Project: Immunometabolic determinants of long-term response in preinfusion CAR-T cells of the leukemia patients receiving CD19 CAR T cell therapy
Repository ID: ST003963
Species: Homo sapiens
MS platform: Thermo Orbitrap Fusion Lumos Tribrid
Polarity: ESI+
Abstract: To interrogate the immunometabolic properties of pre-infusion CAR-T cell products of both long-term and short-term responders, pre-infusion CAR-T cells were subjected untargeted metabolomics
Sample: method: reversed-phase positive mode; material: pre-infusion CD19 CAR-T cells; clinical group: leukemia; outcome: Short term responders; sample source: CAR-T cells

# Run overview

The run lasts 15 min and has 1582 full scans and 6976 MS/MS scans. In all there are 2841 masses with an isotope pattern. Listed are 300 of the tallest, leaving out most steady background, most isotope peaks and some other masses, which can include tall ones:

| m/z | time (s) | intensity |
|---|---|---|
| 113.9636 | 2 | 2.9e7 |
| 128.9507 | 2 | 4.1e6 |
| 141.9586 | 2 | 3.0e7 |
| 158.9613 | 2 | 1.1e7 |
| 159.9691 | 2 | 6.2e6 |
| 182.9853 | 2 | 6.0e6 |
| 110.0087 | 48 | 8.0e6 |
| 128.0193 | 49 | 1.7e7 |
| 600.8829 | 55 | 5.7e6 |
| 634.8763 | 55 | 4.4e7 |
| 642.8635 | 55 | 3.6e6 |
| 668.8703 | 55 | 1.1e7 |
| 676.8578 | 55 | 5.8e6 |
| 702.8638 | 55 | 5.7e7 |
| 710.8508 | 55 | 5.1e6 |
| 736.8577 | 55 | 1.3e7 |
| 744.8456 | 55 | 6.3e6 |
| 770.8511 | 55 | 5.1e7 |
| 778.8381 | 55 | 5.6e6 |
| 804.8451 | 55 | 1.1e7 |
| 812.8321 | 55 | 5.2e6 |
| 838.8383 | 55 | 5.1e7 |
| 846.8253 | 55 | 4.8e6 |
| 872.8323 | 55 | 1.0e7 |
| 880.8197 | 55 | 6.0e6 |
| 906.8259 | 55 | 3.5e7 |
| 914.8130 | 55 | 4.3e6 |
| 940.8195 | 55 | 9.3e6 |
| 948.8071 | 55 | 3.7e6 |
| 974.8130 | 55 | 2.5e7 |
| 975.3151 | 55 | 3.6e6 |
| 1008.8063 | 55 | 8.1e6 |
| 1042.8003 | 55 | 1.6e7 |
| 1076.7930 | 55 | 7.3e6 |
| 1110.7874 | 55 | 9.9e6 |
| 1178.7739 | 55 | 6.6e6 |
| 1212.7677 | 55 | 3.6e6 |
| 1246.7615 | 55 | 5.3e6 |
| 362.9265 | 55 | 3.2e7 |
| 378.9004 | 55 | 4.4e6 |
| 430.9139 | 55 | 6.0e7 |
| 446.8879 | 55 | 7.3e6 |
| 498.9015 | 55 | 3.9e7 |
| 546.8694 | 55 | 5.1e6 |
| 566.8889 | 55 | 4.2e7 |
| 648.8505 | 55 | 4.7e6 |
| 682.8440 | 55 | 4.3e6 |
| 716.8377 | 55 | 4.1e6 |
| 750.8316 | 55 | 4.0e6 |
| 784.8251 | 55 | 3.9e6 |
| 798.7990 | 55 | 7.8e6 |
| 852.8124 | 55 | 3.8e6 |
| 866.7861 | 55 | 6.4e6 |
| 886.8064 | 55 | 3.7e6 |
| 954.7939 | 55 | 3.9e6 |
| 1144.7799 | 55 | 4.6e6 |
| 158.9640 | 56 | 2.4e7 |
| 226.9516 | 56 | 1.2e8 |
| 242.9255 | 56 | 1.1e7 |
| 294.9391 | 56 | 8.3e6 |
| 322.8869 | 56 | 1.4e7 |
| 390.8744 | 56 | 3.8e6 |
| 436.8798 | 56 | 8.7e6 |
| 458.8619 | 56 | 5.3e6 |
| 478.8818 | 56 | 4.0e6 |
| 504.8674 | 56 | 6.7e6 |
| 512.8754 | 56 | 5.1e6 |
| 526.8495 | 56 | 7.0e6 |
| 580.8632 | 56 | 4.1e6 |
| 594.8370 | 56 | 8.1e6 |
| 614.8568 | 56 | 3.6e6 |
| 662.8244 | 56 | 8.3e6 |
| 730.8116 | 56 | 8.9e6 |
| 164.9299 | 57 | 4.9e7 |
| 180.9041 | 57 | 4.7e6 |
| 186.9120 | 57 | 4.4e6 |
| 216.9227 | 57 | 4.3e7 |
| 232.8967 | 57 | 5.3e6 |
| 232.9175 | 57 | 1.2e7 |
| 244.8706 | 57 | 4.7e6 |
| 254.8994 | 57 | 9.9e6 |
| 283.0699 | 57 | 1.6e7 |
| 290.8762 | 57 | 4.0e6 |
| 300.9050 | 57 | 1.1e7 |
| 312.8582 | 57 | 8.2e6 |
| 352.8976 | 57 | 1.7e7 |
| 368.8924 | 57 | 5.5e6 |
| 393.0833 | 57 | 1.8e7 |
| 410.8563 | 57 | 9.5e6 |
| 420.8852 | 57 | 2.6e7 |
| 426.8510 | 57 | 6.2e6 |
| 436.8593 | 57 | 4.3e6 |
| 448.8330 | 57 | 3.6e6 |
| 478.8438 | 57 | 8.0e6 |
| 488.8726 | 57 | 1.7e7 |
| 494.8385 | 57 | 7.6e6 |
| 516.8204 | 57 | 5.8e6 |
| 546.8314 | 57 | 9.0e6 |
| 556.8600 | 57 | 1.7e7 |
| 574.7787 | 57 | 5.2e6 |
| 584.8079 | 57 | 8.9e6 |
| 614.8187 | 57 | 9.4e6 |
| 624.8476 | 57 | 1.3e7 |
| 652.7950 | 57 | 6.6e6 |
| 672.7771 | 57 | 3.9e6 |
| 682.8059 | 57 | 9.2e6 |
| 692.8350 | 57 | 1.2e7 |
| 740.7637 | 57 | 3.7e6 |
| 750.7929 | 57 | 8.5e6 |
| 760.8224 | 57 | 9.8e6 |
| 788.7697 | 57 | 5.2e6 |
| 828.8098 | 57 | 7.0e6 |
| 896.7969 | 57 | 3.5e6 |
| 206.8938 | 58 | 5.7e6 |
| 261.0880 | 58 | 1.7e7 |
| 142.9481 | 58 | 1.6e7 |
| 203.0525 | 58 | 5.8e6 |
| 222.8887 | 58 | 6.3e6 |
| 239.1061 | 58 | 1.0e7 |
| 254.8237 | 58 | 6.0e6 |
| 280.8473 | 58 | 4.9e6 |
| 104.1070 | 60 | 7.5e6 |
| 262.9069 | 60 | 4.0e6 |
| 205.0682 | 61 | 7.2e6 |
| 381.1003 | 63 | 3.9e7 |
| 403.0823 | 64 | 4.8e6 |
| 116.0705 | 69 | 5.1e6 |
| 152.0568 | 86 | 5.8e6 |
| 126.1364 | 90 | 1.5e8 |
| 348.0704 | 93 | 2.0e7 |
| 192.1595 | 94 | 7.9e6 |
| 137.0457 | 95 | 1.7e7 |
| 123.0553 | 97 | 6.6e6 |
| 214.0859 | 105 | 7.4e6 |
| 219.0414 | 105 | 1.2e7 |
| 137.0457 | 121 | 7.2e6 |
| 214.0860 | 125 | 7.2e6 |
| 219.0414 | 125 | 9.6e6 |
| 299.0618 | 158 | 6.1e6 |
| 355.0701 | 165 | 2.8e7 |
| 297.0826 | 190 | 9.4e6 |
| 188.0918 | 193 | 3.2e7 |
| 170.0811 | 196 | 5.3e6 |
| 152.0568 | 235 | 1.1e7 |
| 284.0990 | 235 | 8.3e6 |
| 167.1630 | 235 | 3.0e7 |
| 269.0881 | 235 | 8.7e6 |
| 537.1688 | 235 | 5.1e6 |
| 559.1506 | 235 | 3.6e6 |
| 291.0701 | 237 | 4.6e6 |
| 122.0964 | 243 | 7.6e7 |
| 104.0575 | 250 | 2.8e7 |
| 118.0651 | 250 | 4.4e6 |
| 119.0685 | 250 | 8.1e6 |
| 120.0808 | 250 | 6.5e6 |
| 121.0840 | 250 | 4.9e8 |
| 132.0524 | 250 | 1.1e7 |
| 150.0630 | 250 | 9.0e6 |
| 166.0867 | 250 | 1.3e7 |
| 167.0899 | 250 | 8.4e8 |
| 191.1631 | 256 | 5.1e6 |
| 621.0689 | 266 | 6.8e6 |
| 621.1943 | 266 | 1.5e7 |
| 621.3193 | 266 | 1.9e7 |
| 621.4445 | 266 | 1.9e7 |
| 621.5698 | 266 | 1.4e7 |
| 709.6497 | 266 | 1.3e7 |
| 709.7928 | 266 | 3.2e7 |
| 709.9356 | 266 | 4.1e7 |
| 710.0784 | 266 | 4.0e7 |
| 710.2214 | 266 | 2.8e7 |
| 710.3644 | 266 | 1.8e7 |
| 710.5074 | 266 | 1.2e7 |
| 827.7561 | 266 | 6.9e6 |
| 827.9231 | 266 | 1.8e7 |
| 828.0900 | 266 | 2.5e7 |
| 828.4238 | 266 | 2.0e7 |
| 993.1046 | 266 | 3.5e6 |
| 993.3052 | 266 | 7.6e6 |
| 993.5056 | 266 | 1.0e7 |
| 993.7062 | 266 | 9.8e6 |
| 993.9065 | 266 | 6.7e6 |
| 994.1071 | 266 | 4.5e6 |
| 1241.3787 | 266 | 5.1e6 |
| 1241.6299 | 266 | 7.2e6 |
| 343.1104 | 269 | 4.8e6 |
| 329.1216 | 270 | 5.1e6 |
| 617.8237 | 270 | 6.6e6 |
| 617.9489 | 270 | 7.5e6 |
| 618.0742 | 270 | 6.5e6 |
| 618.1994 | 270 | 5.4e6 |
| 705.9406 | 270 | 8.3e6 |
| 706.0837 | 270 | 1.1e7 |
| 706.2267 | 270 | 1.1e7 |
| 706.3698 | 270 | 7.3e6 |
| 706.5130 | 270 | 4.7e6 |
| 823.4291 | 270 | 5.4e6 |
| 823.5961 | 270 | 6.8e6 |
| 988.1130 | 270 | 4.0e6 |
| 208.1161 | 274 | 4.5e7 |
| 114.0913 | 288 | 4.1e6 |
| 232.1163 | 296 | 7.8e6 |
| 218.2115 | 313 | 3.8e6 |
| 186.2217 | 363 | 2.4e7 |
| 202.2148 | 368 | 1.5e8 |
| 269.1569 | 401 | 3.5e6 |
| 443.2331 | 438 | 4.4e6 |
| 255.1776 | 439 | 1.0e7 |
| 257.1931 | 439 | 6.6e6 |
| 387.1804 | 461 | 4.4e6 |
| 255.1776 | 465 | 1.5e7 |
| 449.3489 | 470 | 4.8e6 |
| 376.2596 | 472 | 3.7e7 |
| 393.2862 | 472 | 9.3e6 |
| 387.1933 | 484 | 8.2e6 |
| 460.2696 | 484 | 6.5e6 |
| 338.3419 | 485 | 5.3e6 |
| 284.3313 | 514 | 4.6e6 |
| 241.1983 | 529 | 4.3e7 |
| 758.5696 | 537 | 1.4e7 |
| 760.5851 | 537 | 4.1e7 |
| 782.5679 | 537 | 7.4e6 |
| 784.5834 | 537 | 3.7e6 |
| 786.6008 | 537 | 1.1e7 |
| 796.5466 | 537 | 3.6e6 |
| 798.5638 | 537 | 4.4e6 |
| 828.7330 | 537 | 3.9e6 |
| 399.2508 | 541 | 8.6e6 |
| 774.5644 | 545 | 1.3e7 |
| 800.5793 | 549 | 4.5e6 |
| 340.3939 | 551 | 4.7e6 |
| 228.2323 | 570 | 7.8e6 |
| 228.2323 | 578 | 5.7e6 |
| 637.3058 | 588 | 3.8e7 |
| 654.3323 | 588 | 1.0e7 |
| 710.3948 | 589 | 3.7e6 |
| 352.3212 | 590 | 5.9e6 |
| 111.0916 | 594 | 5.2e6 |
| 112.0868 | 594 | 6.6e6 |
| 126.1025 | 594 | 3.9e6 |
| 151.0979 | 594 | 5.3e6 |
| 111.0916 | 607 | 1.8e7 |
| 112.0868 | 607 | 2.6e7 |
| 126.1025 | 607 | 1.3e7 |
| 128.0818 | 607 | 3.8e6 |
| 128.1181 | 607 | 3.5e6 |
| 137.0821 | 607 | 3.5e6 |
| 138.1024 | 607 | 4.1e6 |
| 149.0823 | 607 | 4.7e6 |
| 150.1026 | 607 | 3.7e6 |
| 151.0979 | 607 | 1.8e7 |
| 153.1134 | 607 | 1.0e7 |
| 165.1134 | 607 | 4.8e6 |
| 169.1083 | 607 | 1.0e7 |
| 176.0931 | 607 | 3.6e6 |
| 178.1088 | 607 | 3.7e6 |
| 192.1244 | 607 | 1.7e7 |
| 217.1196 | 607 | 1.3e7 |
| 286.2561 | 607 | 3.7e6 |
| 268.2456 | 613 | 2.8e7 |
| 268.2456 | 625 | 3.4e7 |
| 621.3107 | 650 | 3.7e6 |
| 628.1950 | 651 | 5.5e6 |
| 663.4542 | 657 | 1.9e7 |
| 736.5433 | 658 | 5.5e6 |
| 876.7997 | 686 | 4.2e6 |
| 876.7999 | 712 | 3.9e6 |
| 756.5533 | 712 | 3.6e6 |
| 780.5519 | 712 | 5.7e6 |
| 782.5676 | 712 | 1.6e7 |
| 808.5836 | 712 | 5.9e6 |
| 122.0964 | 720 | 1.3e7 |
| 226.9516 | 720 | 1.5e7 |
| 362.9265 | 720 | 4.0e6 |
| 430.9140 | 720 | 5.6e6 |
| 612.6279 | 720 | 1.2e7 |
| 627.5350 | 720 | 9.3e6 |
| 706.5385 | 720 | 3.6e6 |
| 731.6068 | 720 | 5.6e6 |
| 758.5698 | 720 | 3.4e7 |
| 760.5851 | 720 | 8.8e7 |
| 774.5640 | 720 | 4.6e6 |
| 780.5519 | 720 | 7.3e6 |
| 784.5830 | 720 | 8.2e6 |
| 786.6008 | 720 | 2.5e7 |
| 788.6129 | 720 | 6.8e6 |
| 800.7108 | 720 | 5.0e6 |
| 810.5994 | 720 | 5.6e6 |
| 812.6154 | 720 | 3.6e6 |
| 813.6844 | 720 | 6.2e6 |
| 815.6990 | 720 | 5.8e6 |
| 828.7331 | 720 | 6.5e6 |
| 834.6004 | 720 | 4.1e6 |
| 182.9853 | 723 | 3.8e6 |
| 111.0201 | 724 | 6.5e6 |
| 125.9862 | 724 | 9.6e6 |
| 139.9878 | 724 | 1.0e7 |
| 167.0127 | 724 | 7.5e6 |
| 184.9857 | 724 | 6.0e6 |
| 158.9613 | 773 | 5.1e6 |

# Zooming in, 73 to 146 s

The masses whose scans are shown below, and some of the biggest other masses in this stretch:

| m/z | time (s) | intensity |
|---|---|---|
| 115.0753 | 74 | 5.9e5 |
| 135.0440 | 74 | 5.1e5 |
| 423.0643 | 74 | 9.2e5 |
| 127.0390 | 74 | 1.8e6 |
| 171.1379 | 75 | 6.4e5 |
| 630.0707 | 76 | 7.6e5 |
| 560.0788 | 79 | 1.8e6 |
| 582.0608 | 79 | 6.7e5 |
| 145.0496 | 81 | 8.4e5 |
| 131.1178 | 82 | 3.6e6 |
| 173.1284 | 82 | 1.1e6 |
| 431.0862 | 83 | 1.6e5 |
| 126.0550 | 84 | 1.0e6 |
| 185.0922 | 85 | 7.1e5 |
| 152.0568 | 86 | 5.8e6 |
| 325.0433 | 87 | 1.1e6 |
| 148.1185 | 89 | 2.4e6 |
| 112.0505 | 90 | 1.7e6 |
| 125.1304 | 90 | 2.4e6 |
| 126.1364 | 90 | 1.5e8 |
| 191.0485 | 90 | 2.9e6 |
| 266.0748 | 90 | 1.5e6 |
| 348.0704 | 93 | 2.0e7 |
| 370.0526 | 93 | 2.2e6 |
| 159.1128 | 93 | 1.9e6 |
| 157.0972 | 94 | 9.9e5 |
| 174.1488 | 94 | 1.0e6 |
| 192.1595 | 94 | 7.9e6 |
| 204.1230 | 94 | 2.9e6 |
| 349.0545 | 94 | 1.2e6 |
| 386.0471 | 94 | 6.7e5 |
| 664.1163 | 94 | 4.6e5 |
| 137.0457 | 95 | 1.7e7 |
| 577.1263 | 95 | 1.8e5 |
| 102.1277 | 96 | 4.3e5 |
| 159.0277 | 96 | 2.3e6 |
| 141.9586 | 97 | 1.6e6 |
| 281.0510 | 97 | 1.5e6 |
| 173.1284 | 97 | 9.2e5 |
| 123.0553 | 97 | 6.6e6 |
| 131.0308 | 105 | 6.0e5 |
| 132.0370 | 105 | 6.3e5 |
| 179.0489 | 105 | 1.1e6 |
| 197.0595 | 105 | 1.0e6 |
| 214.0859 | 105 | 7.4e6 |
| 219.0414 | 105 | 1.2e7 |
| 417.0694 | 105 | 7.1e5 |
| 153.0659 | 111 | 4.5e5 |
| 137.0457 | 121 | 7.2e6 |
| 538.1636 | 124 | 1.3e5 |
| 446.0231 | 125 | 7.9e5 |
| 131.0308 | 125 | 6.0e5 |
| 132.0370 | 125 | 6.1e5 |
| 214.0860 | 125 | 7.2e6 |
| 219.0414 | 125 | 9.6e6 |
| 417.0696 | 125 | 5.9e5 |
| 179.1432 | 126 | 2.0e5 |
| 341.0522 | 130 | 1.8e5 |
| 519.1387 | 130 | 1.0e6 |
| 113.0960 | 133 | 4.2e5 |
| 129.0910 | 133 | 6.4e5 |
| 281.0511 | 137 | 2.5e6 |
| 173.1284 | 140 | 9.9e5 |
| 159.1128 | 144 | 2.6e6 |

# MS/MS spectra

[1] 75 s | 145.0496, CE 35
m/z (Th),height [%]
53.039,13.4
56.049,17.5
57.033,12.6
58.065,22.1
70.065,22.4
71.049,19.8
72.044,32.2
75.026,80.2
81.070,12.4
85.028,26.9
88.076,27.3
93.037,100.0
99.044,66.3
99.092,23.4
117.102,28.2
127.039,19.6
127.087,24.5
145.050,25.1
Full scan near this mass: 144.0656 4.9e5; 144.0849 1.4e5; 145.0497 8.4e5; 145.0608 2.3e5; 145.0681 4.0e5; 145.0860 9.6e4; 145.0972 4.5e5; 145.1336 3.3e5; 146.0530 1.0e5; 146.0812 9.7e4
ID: Precursor loses CH2O2 to 99.044. Low-mass fragments fit 127.039 C6H7O3+, 99.044 C5H7O2+, 85.028 C4H5O2+, 72.044 C3H6NO+, 71.049 C4H7O+, 57.033 C3H5O+, 53.039 C4H5+. The spectrum may be mixed.

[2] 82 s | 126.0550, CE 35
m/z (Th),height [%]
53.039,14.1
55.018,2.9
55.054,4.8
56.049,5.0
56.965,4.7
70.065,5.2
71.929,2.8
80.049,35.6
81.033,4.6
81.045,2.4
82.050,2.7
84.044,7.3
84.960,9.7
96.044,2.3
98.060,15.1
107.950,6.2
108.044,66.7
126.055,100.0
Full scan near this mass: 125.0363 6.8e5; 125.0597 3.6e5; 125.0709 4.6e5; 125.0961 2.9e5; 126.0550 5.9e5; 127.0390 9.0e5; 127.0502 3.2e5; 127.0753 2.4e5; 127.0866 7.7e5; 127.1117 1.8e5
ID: Likely formula C6H7NO2 ([M+H]+, ion C6H8NO2+).
Structure candidates for C6H7NO2 [M+H]+, most likely first:
0.13 4-Aminocatechol, Nc1ccc(O)c(O)c1
0.03 3-aminobenzene-1,2-diol, Nc1cccc(O)c1O
0.03 4-aminobenzene-1,3-diol, Nc1ccc(O)cc1O
0.81 not listed
Peak formulas, by exact mass:
126.055 C6H8NO2+ precursor
108.044 C6H6NO+ (H2O lost)
98.060 C5H8NO+ (CO lost)
84.044 C4H6NO+ (C2H2O lost)
81.033 C5H5O+ (CH3NO lost)
80.049 C5H6N+ (CH2O2 lost)
70.065 C4H8N+ (C2O2 lost)
56.049 C3H6N+ (C3H2O2 lost)
55.054 C4H7+ (C2HNO2 lost)
55.018 C3H3O+ (C3H5NO lost)
53.039 C4H5+ (C2H3NO2 lost)

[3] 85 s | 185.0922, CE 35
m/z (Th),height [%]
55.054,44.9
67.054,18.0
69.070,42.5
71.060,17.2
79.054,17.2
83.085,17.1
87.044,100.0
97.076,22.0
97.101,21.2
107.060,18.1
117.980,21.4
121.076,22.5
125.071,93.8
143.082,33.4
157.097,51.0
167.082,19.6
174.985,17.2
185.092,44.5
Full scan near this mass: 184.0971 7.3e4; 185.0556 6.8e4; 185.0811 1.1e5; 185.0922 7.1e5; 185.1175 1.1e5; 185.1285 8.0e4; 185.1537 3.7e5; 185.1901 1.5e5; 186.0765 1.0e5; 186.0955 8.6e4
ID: The ion is C8H13N2O3+.
Peak formulas, by exact mass:
185.092 C8H13N2O3+ precursor
167.082 C8H11N2O2+ (H2O lost)
157.097 C7H13N2O2+ (CO lost)
143.082 C6H11N2O2+ (C2H2O lost)
125.071 C6H9N2O+ (C2H4O2 lost)
121.076 C7H9N2+ (CH2O2 + H2O lost)
107.060 C6H7N2+ (C2H6O3 lost)
97.101 C7H13+ (CN2O3 lost)
97.076 C5H9N2+ (C3H4O3 lost)
87.044 C4H7O2+ (C4H6N2O lost)
83.085 C6H11+
79.054 C6H7+
71.060 C3H7N2+
69.070 C5H9+
67.054 C5H7+
55.054 C4H7+

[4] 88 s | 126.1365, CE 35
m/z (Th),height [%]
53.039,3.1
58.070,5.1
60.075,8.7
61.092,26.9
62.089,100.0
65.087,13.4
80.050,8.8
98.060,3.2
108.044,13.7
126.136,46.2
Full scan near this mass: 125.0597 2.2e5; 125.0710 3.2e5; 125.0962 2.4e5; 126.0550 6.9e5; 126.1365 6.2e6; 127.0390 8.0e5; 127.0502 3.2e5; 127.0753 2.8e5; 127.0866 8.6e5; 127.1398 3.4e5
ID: Unassigned.

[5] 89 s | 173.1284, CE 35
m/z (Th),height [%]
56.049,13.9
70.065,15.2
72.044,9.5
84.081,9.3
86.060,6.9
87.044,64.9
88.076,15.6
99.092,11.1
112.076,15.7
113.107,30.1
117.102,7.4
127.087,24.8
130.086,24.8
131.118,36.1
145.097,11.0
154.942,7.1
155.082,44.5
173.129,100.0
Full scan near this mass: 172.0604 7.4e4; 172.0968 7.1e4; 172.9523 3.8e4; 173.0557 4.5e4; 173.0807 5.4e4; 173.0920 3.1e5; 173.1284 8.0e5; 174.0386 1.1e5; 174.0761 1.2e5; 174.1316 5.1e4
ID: Likely formula C8H16N2O2 ([M+H]+, ion C8H17N2O2+).
Structure candidates for C8H16N2O2 [M+H]+, most likely first:
0.22 2-piperazin-1-ylethyl acetate, CC(=O)OCCN1CCNCC1
0.06 1-[4-(2-hydroxyethyl)piperazin-1-yl]ethanone, CC(=O)N1CCN(CCO)CC1
0.72 not listed
Peak formulas, by exact mass:
173.129 C8H17N2O2+ precursor
145.097 C6H13N2O2+ (C2H4 lost)
131.118 C6H15N2O+ (C2H2O lost)
130.086 C6H12NO2+ (C2H5N lost)
127.087 C6H11N2O+ (C2H6O lost)
117.102 C5H13N2O+ (C3H4O lost)
113.107 C6H13N2+ (C2H4O2 lost)
112.076 C6H10NO+ (C2H7NO lost)
99.092 C5H11N2+ (C3H6O2 lost)
88.076 C4H10NO+ (C4H7NO lost)
87.044 C4H7O2+ (C4H10N2 lost)
86.060 C4H8NO+ (C4H9NO lost)
84.081 C5H10N+ (C3H7NO2 lost)
72.044 C3H6NO+
70.065 C4H8N+
56.049 C3H6N+

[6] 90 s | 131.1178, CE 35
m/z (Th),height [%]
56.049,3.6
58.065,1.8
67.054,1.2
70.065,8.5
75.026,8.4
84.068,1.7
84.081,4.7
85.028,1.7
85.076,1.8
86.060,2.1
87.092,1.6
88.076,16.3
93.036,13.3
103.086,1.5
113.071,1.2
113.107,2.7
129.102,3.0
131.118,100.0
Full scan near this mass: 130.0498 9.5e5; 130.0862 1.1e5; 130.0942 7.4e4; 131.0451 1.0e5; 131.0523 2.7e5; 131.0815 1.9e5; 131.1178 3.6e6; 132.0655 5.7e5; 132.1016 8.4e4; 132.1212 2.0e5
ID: [M+H]+ of C6H14N2O; probably 1-Piperazineethanol, OCCN1CCNCC1 or a near isomer.
Structure candidates for C6H14N2O [M+H]+, most likely first:
0.28 1-Piperazineethanol, OCCN1CCNCC1
0.72 not listed
Peak formulas, by exact mass:
131.118 C6H15N2O+ precursor
113.107 C6H13N2+ (H2O lost)
103.086 C4H11N2O+ (C2H4 lost)
88.076 C4H10NO+ (C2H5N lost)
87.092 C4H11N2+ (C2H4O lost)
86.060 C4H8NO+ (C2H7N lost)
85.076 C4H9N2+ (C2H6O lost)
84.081 C5H10N+ (CH5NO lost)
70.065 C4H8N+ (C2H7NO lost)
67.054 C5H7+
58.065 C3H8N+ (C3H7NO lost)
56.049 C3H6N+ (C3H9NO lost)

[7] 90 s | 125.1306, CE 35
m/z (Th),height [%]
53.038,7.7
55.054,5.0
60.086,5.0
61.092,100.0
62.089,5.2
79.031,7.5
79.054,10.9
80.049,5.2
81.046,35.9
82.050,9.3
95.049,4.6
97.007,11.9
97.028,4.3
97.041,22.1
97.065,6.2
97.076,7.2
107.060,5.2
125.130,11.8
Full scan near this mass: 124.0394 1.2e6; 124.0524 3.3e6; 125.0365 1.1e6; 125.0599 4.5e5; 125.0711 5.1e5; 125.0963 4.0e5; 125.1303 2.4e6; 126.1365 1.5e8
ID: Low-mass fragments fit 55.054 C4H7+, 53.038 C4H5+. The spectrum may be mixed.

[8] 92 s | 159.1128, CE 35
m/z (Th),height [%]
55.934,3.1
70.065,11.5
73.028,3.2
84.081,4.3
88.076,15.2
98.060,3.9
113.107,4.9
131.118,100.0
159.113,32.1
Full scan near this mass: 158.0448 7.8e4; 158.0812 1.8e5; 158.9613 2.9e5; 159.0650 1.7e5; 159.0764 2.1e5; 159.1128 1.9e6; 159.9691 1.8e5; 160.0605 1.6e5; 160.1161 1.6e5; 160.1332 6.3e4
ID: [M+H]+ of C7H14N2O2, probably 4-(2-hydroxyethyl)piperazine-1-carbaldehyde, O=CN1CCN(CCO)CC1.
Structure candidates for C7H14N2O2 [M+H]+, most likely first:
0.73 4-(2-hydroxyethyl)piperazine-1-carbaldehyde, O=CN1CCN(CCO)CC1
0.03 1-(2-hydroxyethyl)-3-methylpiperazin-2-one, CC1NCCN(CCO)C1=O
0.24 not listed
Peak formulas, by exact mass:
159.113 C7H15N2O2+ precursor
131.118 C6H15N2O+ (CO lost)
113.107 C6H13N2+ (CH2O2 lost)
88.076 C4H10NO+ (C3H5NO lost)
84.081 C5H10N+ (C2H5NO2 lost)
70.065 C4H8N+ (C3H7NO2 lost)

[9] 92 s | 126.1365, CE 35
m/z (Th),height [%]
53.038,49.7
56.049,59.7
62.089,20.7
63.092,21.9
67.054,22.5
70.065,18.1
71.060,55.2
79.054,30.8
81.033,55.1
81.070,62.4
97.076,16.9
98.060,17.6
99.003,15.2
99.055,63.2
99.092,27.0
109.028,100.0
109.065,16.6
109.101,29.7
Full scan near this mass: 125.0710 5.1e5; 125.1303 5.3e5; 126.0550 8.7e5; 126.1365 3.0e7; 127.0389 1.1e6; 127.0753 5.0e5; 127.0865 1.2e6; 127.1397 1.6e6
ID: No annotation.

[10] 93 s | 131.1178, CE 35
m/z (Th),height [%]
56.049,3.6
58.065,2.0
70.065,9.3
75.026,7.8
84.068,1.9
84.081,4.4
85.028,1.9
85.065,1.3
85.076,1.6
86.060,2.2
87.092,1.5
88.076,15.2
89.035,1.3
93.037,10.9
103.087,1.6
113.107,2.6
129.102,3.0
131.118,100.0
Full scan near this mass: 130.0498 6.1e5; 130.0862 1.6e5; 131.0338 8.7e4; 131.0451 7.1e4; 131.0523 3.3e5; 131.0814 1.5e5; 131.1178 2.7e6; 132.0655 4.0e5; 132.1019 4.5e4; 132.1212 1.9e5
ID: [M+H]+ of C6H14N2O; probably 1-Piperazineethanol, OCCN1CCNCC1 or a near isomer. Likely class: Diazinanes.
Structure candidates for C6H14N2O [M+H]+, most likely first:
0.28 1-Piperazineethanol, OCCN1CCNCC1
0.72 not listed
Peak formulas, by exact mass:
131.118 C6H15N2O+ precursor
113.107 C6H13N2+ (H2O lost)
103.087 C4H11N2O+ (C2H4 lost)
88.076 C4H10NO+ (C2H5N lost)
87.092 C4H11N2+ (C2H4O lost)
86.060 C4H8NO+ (C2H7N lost)
85.076 C4H9N2+ (C2H6O lost)
85.065 C5H9O+ (CH6N2 lost)
84.081 C5H10N+ (CH5NO lost)
70.065 C4H8N+ (C2H7NO lost)
58.065 C3H8N+ (C3H7NO lost)
56.049 C3H6N+ (C3H9NO lost)

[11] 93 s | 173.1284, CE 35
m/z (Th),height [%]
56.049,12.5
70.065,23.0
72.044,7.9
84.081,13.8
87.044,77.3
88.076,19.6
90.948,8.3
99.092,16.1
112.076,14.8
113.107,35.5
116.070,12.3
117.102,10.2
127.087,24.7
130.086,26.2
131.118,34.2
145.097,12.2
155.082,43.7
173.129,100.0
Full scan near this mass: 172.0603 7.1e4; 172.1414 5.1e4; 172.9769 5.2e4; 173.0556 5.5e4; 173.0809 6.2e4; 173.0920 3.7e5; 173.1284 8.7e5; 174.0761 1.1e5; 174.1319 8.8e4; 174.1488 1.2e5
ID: Likely formula C8H16N2O2 ([M+H]+, ion C8H17N2O2+).
Structure candidates for C8H16N2O2 [M+H]+, most likely first:
0.22 2-piperazin-1-ylethyl acetate, CC(=O)OCCN1CCNCC1
0.06 1-[4-(2-hydroxyethyl)piperazin-1-yl]ethanone, CC(=O)N1CCN(CCO)CC1
0.72 not listed
Peak formulas, by exact mass:
173.129 C8H17N2O2+ precursor
145.097 C6H13N2O2+ (C2H4 lost)
131.118 C6H15N2O+ (C2H2O lost)
130.086 C6H12NO2+ (C2H5N lost)
127.087 C6H11N2O+ (C2H6O lost)
117.102 C5H13N2O+ (C3H4O lost)
116.070 C5H10NO2+ (C3H7N lost)
113.107 C6H13N2+ (C2H4O2 lost)
112.076 C6H10NO+ (C2H7NO lost)
99.092 C5H11N2+ (C3H6O2 lost)
88.076 C4H10NO+ (C4H7NO lost)
87.044 C4H7O2+ (C4H10N2 lost)
84.081 C5H10N+ (C3H7NO2 lost)
72.044 C3H6NO+
70.065 C4H8N+
56.049 C3H6N+

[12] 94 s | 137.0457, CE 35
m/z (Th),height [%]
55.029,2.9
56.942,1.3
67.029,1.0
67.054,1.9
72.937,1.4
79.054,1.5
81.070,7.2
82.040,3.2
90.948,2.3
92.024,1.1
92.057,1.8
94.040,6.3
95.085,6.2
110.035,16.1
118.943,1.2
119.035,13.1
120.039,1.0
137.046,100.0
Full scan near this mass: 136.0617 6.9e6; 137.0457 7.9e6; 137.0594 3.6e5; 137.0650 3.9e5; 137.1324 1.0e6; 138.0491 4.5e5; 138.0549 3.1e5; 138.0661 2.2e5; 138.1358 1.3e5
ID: [M+H]+ of C5H4N4O; probably Hypoxanthine, Oc1ncnc2nc[nH]c12 or a near isomer.
Structure candidates for C5H4N4O [M+H]+, most likely first:
0.44 Hypoxanthine, Oc1ncnc2nc[nH]c12
0.56 not listed
Peak formulas, by exact mass:
137.046 C5H5N4O+ precursor
119.035 C5H3N4+ (H2O lost)
110.035 C4H4N3O+ (HCN lost)
94.040 C4H4N3+ (HNCO lost)
92.024 C4H2N3+ (CH3NO lost)
82.040 C3H4N3+ (C2HNO lost)
67.029 C3H3N2+ (C2H2N2O lost)
55.029 C2H3N2+ (C3H2N2O lost)

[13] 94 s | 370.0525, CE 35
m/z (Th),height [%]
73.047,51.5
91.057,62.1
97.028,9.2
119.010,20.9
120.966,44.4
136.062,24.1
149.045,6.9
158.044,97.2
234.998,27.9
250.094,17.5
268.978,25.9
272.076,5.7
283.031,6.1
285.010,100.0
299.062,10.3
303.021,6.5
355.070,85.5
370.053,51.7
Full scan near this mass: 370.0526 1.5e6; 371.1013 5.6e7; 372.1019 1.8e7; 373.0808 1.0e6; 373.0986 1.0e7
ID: Tentatively adenosine 5'-monophosphate, Nc1ncnc2c1ncn2C1OC(COP(=O)(O)O)C(O)C1O (C10H14N5O7P, [M+Na]+).

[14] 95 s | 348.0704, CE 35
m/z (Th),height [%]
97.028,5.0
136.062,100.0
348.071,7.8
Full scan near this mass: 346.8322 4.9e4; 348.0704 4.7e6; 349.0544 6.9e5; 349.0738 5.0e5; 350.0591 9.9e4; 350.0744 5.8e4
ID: Comes out with scan 13, and the two masses fit one molecule, C10H14N5O7P, as [M+Na]+ there and [M+H]+ here. Tentatively adenosine 5'-monophosphate, Nc1ncnc2c1ncn2C1OC(COP(=O)(O)O)C(O)C1O or a related isomer (C10H14N5O7P, [M+H]+).
Structure candidates, most likely first:
0.38 adenosine 5'-monophosphate, Nc1ncnc2c1ncn2C1OC(COP(=O)(O)O)C(O)C1O as [M+H]+
0.07 2'-Adenylic acid, Nc1ncnc2c1ncn2C1OC(CO)C(O)C1OP(=O)(O)O as [M+H]+
0.05 3'-AMP, Nc1ncnc2c1ncn2C1OC(CO)C(OP(=O)(O)O)C1O as [M+H]+
0.04 Nc1ncnc2c1ncn2C1OC(CO)C(O[P+](O)(O)O)C1O as [M]+
0.03 Alpha-adenosine monophosphate, Nc1ncnc2ncn(C3OC(COP(=O)(O)O)C(O)C3O)c12 as [M+H]+
0.43 not listed
Peak formulas, by exact mass:
348.071 C10H15N5O7P+ precursor
136.062 C5H6N5+
97.028 C5H5O2+

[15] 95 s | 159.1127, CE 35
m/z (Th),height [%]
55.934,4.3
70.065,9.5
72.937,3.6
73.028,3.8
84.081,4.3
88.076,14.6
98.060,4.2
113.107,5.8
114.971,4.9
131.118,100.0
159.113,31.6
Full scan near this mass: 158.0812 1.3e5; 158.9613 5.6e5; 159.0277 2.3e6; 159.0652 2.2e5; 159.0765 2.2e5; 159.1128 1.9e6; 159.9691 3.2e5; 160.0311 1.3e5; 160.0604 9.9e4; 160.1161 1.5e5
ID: [M+H]+ of C7H14N2O2, probably 4-(2-hydroxyethyl)piperazine-1-carbaldehyde, O=CN1CCN(CCO)CC1. Likely class: Diazinanes. The spectrum may be mixed.
Structure candidates for C7H14N2O2 [M+H]+, most likely first:
0.73 4-(2-hydroxyethyl)piperazine-1-carbaldehyde, O=CN1CCN(CCO)CC1
0.03 1-(2-hydroxyethyl)-3-methylpiperazin-2-one, CC1NCCN(CCO)C1=O
0.24 not listed
Peak formulas, by exact mass:
159.113 C7H15N2O2+ precursor
131.118 C6H15N2O+ (CO lost)
113.107 C6H13N2+ (CH2O2 lost)
98.060 C5H8NO+ (C2H7NO lost)
88.076 C4H10NO+ (C3H5NO lost)
84.081 C5H10N+ (C2H5NO2 lost)
70.065 C4H8N+ (C3H7NO2 lost)

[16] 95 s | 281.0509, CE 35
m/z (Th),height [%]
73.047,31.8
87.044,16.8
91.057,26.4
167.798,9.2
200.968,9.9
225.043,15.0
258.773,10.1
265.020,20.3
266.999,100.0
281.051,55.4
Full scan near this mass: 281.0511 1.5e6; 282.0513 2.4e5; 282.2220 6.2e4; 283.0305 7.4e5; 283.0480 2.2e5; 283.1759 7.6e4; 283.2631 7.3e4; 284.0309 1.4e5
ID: Reads as siloxane background ion.

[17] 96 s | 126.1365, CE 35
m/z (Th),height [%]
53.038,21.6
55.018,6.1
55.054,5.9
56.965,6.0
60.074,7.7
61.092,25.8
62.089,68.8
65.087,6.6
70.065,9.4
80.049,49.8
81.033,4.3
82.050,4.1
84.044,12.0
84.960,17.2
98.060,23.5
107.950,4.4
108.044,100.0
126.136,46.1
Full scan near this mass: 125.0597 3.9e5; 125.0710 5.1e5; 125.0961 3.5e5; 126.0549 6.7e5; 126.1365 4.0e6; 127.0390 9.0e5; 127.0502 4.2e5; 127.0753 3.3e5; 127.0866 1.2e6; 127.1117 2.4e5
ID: Not annotated.

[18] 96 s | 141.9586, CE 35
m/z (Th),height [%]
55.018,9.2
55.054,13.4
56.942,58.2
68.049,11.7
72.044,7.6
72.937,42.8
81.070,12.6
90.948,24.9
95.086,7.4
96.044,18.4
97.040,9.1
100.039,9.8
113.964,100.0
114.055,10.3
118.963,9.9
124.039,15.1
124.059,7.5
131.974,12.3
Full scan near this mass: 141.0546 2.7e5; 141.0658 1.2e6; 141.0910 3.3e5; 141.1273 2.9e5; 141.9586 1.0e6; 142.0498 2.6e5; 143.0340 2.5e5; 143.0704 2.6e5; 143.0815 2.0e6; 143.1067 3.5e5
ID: Likely iron adduct ion: FeC3H4NO2+.

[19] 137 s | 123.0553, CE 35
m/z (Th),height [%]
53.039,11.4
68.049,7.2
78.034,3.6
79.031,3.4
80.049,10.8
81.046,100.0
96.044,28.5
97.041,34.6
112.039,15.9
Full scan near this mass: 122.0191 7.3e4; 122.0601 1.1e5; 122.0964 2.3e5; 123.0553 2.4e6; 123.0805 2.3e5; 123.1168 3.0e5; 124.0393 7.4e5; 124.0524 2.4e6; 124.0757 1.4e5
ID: The ion is C6H7N2O+. Much of the strong signal is not assigned to this ion.

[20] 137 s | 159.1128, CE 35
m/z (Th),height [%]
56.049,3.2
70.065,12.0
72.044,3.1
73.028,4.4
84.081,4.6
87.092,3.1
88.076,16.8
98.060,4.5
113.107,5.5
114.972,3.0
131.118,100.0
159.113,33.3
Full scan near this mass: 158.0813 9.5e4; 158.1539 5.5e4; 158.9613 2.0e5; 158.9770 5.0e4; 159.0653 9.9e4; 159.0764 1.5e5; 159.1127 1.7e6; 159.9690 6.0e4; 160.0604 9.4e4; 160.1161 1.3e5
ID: [M+H]+ of C7H14N2O2, probably 4-(2-hydroxyethyl)piperazine-1-carbaldehyde, O=CN1CCN(CCO)CC1.
Structure candidates for C7H14N2O2 [M+H]+, most likely first:
0.73 4-(2-hydroxyethyl)piperazine-1-carbaldehyde, O=CN1CCN(CCO)CC1
0.03 1-(2-hydroxyethyl)-3-methylpiperazin-2-one, CC1NCCN(CCO)C1=O
0.24 not listed
Peak formulas, by exact mass:
159.113 C7H15N2O2+ precursor
131.118 C6H15N2O+ (CO lost)
113.107 C6H13N2+ (CH2O2 lost)
98.060 C5H8NO+ (C2H7NO lost)
88.076 C4H10NO+ (C3H5NO lost)
84.081 C5H10N+ (C2H5NO2 lost)
73.028 C3H5O2+ (C4H10N2 lost)
70.065 C4H8N+ (C3H7NO2 lost)

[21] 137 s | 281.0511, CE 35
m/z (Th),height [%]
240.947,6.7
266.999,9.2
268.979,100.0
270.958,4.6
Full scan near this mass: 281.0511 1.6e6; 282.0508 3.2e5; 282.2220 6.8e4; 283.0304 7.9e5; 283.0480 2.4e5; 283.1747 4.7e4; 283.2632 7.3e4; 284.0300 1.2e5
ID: Reads as inorganic or metal-containing ion.

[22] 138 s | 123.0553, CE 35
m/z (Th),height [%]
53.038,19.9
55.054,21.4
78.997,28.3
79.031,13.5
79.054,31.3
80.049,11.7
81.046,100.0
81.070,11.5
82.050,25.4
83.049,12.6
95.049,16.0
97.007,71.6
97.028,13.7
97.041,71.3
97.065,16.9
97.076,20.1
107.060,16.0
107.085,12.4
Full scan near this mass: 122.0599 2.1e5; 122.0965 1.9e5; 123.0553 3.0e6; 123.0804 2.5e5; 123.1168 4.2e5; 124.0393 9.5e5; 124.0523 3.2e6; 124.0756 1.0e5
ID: The ion is C6H7N2O+. Much of the strong signal is not assigned to this ion.

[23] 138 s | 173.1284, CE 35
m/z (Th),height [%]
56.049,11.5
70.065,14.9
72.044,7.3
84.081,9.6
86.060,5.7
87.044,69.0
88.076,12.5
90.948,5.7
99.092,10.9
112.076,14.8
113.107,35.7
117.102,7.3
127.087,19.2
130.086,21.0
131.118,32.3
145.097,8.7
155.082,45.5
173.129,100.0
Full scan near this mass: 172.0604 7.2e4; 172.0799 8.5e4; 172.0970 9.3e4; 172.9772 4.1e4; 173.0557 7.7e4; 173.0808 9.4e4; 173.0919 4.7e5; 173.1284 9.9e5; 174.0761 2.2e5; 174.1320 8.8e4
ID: Likely formula C8H16N2O2 ([M+H]+, ion C8H17N2O2+).
Structure candidates for C8H16N2O2 [M+H]+, most likely first:
0.22 2-piperazin-1-ylethyl acetate, CC(=O)OCCN1CCNCC1
0.06 1-[4-(2-hydroxyethyl)piperazin-1-yl]ethanone, CC(=O)N1CCN(CCO)CC1
0.72 not listed
Peak formulas, by exact mass:
173.129 C8H17N2O2+ precursor
145.097 C6H13N2O2+ (C2H4 lost)
131.118 C6H15N2O+ (C2H2O lost)
130.086 C6H12NO2+ (C2H5N lost)
127.087 C6H11N2O+ (C2H6O lost)
117.102 C5H13N2O+ (C3H4O lost)
113.107 C6H13N2+ (C2H4O2 lost)
112.076 C6H10NO+ (C2H7NO lost)
99.092 C5H11N2+ (C3H6O2 lost)
88.076 C4H10NO+ (C4H7NO lost)
87.044 C4H7O2+ (C4H10N2 lost)
86.060 C4H8NO+ (C4H9NO lost)
84.081 C5H10N+ (C3H7NO2 lost)
72.044 C3H6NO+
70.065 C4H8N+
56.049 C3H6N+

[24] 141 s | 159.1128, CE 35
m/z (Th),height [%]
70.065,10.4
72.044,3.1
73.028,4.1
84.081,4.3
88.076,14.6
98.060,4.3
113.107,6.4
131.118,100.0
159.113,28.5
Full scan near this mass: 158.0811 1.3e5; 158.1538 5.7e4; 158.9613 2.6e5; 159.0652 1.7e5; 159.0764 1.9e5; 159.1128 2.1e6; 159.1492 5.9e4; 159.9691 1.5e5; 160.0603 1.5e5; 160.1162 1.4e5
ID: [M+H]+ of C7H14N2O2, probably 4-(2-hydroxyethyl)piperazine-1-carbaldehyde, O=CN1CCN(CCO)CC1. Likely class: Diazinanes.
Structure candidates for C7H14N2O2 [M+H]+, most likely first:
0.73 4-(2-hydroxyethyl)piperazine-1-carbaldehyde, O=CN1CCN(CCO)CC1
0.03 1-(2-hydroxyethyl)-3-methylpiperazin-2-one, CC1NCCN(CCO)C1=O
0.24 not listed
Peak formulas, by exact mass:
159.113 C7H15N2O2+ precursor
131.118 C6H15N2O+ (CO lost)
113.107 C6H13N2+ (CH2O2 lost)
98.060 C5H8NO+ (C2H7NO lost)
88.076 C4H10NO+ (C3H5NO lost)
84.081 C5H10N+ (C2H5NO2 lost)
73.028 C3H5O2+ (C4H10N2 lost)
70.065 C4H8N+ (C3H7NO2 lost)

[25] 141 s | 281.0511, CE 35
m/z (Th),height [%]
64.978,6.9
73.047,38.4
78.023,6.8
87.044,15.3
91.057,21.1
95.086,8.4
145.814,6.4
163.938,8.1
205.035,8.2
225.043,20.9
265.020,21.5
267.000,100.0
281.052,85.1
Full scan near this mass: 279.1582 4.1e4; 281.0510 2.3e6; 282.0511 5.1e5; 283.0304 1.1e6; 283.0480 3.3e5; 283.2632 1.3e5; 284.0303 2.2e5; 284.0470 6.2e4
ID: Reads as siloxane background ion.

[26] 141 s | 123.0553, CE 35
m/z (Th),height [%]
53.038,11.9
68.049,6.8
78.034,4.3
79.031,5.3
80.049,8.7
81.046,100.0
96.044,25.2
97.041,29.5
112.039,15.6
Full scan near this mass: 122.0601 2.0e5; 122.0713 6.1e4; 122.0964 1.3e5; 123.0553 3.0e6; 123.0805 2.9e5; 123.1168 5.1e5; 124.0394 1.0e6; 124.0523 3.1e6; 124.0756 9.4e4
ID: The ion is C6H7N2O+. Much of the strong signal is not assigned to this ion.

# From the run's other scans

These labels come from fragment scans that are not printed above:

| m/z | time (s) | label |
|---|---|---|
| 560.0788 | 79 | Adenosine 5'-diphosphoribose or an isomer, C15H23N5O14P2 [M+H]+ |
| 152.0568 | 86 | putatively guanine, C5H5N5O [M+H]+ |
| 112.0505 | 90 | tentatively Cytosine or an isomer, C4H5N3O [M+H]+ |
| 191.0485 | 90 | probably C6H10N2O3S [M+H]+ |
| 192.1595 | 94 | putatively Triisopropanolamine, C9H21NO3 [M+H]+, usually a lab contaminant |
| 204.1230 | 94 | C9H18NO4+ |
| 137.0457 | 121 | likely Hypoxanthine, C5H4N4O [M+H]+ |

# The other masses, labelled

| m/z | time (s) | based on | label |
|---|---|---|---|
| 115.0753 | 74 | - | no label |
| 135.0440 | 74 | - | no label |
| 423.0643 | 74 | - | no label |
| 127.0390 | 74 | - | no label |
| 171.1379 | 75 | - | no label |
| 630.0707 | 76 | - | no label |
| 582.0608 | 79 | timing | probably [M+Na]+ of the molecule that gives 560.0788 (Adenosine 5'-diphosphoribose or an isomer) |
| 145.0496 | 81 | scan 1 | no label |
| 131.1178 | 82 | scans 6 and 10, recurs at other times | likely 1-Piperazineethanol or an isomer, C6H14N2O [M+H]+, usually a lab contaminant (perhaps background, or a peak's tail) |
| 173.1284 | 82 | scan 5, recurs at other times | probably C8H16N2O2 [M+H]+ (perhaps background, or a peak's tail) |
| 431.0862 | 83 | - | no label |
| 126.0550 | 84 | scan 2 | probably C6H7NO2 [M+H]+ |
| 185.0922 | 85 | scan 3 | C8H13N2O3+ |
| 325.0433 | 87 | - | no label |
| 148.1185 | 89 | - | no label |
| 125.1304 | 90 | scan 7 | no label |
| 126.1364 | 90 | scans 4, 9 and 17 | no label |
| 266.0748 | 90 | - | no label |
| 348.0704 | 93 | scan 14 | tentatively adenosine 5'-monophosphate or an isomer, C10H14N5O7P [M+H]+ |
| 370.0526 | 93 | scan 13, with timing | probably [M+Na]+ of the molecule that gives 348.0704 (tentatively adenosine 5'-monophosphate or an isomer) |
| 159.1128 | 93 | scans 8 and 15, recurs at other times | likely 4-(2-hydroxyethyl)piperazine-1-carbaldehyde, C7H14N2O2 [M+H]+, usually a lab contaminant (perhaps background, or a peak's tail) |
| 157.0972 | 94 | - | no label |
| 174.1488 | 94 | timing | probably [M+H-H2O]+ of the molecule that gives 192.1595 (putatively Triisopropanolamine), usually a lab contaminant |
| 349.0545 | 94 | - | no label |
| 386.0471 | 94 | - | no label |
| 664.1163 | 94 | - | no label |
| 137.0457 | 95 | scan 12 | likely Hypoxanthine or an isomer, C5H4N4O [M+H]+ |
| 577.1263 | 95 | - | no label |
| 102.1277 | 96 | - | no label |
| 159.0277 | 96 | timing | probably [M+Na]+ of the molecule that gives 137.0457 (likely Hypoxanthine or an isomer) |
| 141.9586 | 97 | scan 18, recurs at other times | probably an iron adduct ion (perhaps background, or a peak's tail) |
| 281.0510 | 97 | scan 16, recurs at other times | probably a siloxane background ion (perhaps background, or a peak's tail) |
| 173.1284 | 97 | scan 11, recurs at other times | probably C8H16N2O2 [M+H]+ (perhaps background, or a peak's tail) |
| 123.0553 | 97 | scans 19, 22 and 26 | probably C6H7N2O+ (the spectrum may be mixed) |
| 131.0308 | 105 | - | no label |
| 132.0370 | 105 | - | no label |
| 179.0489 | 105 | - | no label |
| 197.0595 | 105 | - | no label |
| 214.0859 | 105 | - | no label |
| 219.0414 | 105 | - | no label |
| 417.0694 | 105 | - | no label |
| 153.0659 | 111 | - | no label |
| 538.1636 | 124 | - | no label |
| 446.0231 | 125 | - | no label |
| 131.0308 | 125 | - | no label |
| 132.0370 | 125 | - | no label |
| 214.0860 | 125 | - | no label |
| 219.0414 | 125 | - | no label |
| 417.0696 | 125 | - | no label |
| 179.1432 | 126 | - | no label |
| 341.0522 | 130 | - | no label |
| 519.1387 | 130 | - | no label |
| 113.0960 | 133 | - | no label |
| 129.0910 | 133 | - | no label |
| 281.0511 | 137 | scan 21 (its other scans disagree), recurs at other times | probably an inorganic or metal-containing ion (perhaps background, or a peak's tail) |
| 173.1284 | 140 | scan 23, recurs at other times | probably C8H16N2O2 [M+H]+ (perhaps background, or a peak's tail) |
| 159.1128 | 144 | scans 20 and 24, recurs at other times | likely 4-(2-hydroxyethyl)piperazine-1-carbaldehyde, C7H14N2O2 [M+H]+, usually a lab contaminant (perhaps background, or a peak's tail) |

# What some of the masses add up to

- At 79 s, 2 masses probably come from one molecule, Adenosine 5'-diphosphoribose or an isomer (C15H23N5O14P2): 560.0788 [M+H]+ and 582.0608 [M+Na]+.
- At 93 s, 2 masses probably come from one molecule, tentatively adenosine 5'-monophosphate or an isomer (C10H14N5O7P): 348.0704 [M+H]+ and 370.0526 [M+Na]+.
- At 94 s, 2 masses probably come from one molecule, putatively Triisopropanolamine (C9H21NO3), usually a lab contaminant: 192.1595 [M+H]+ and 174.1488 [M+H-H2O]+.
- At 95 s, 2 masses probably come from one molecule, likely Hypoxanthine or an isomer (C5H4N4O): 137.0457 [M+H]+ and 159.0277 [M+Na]+.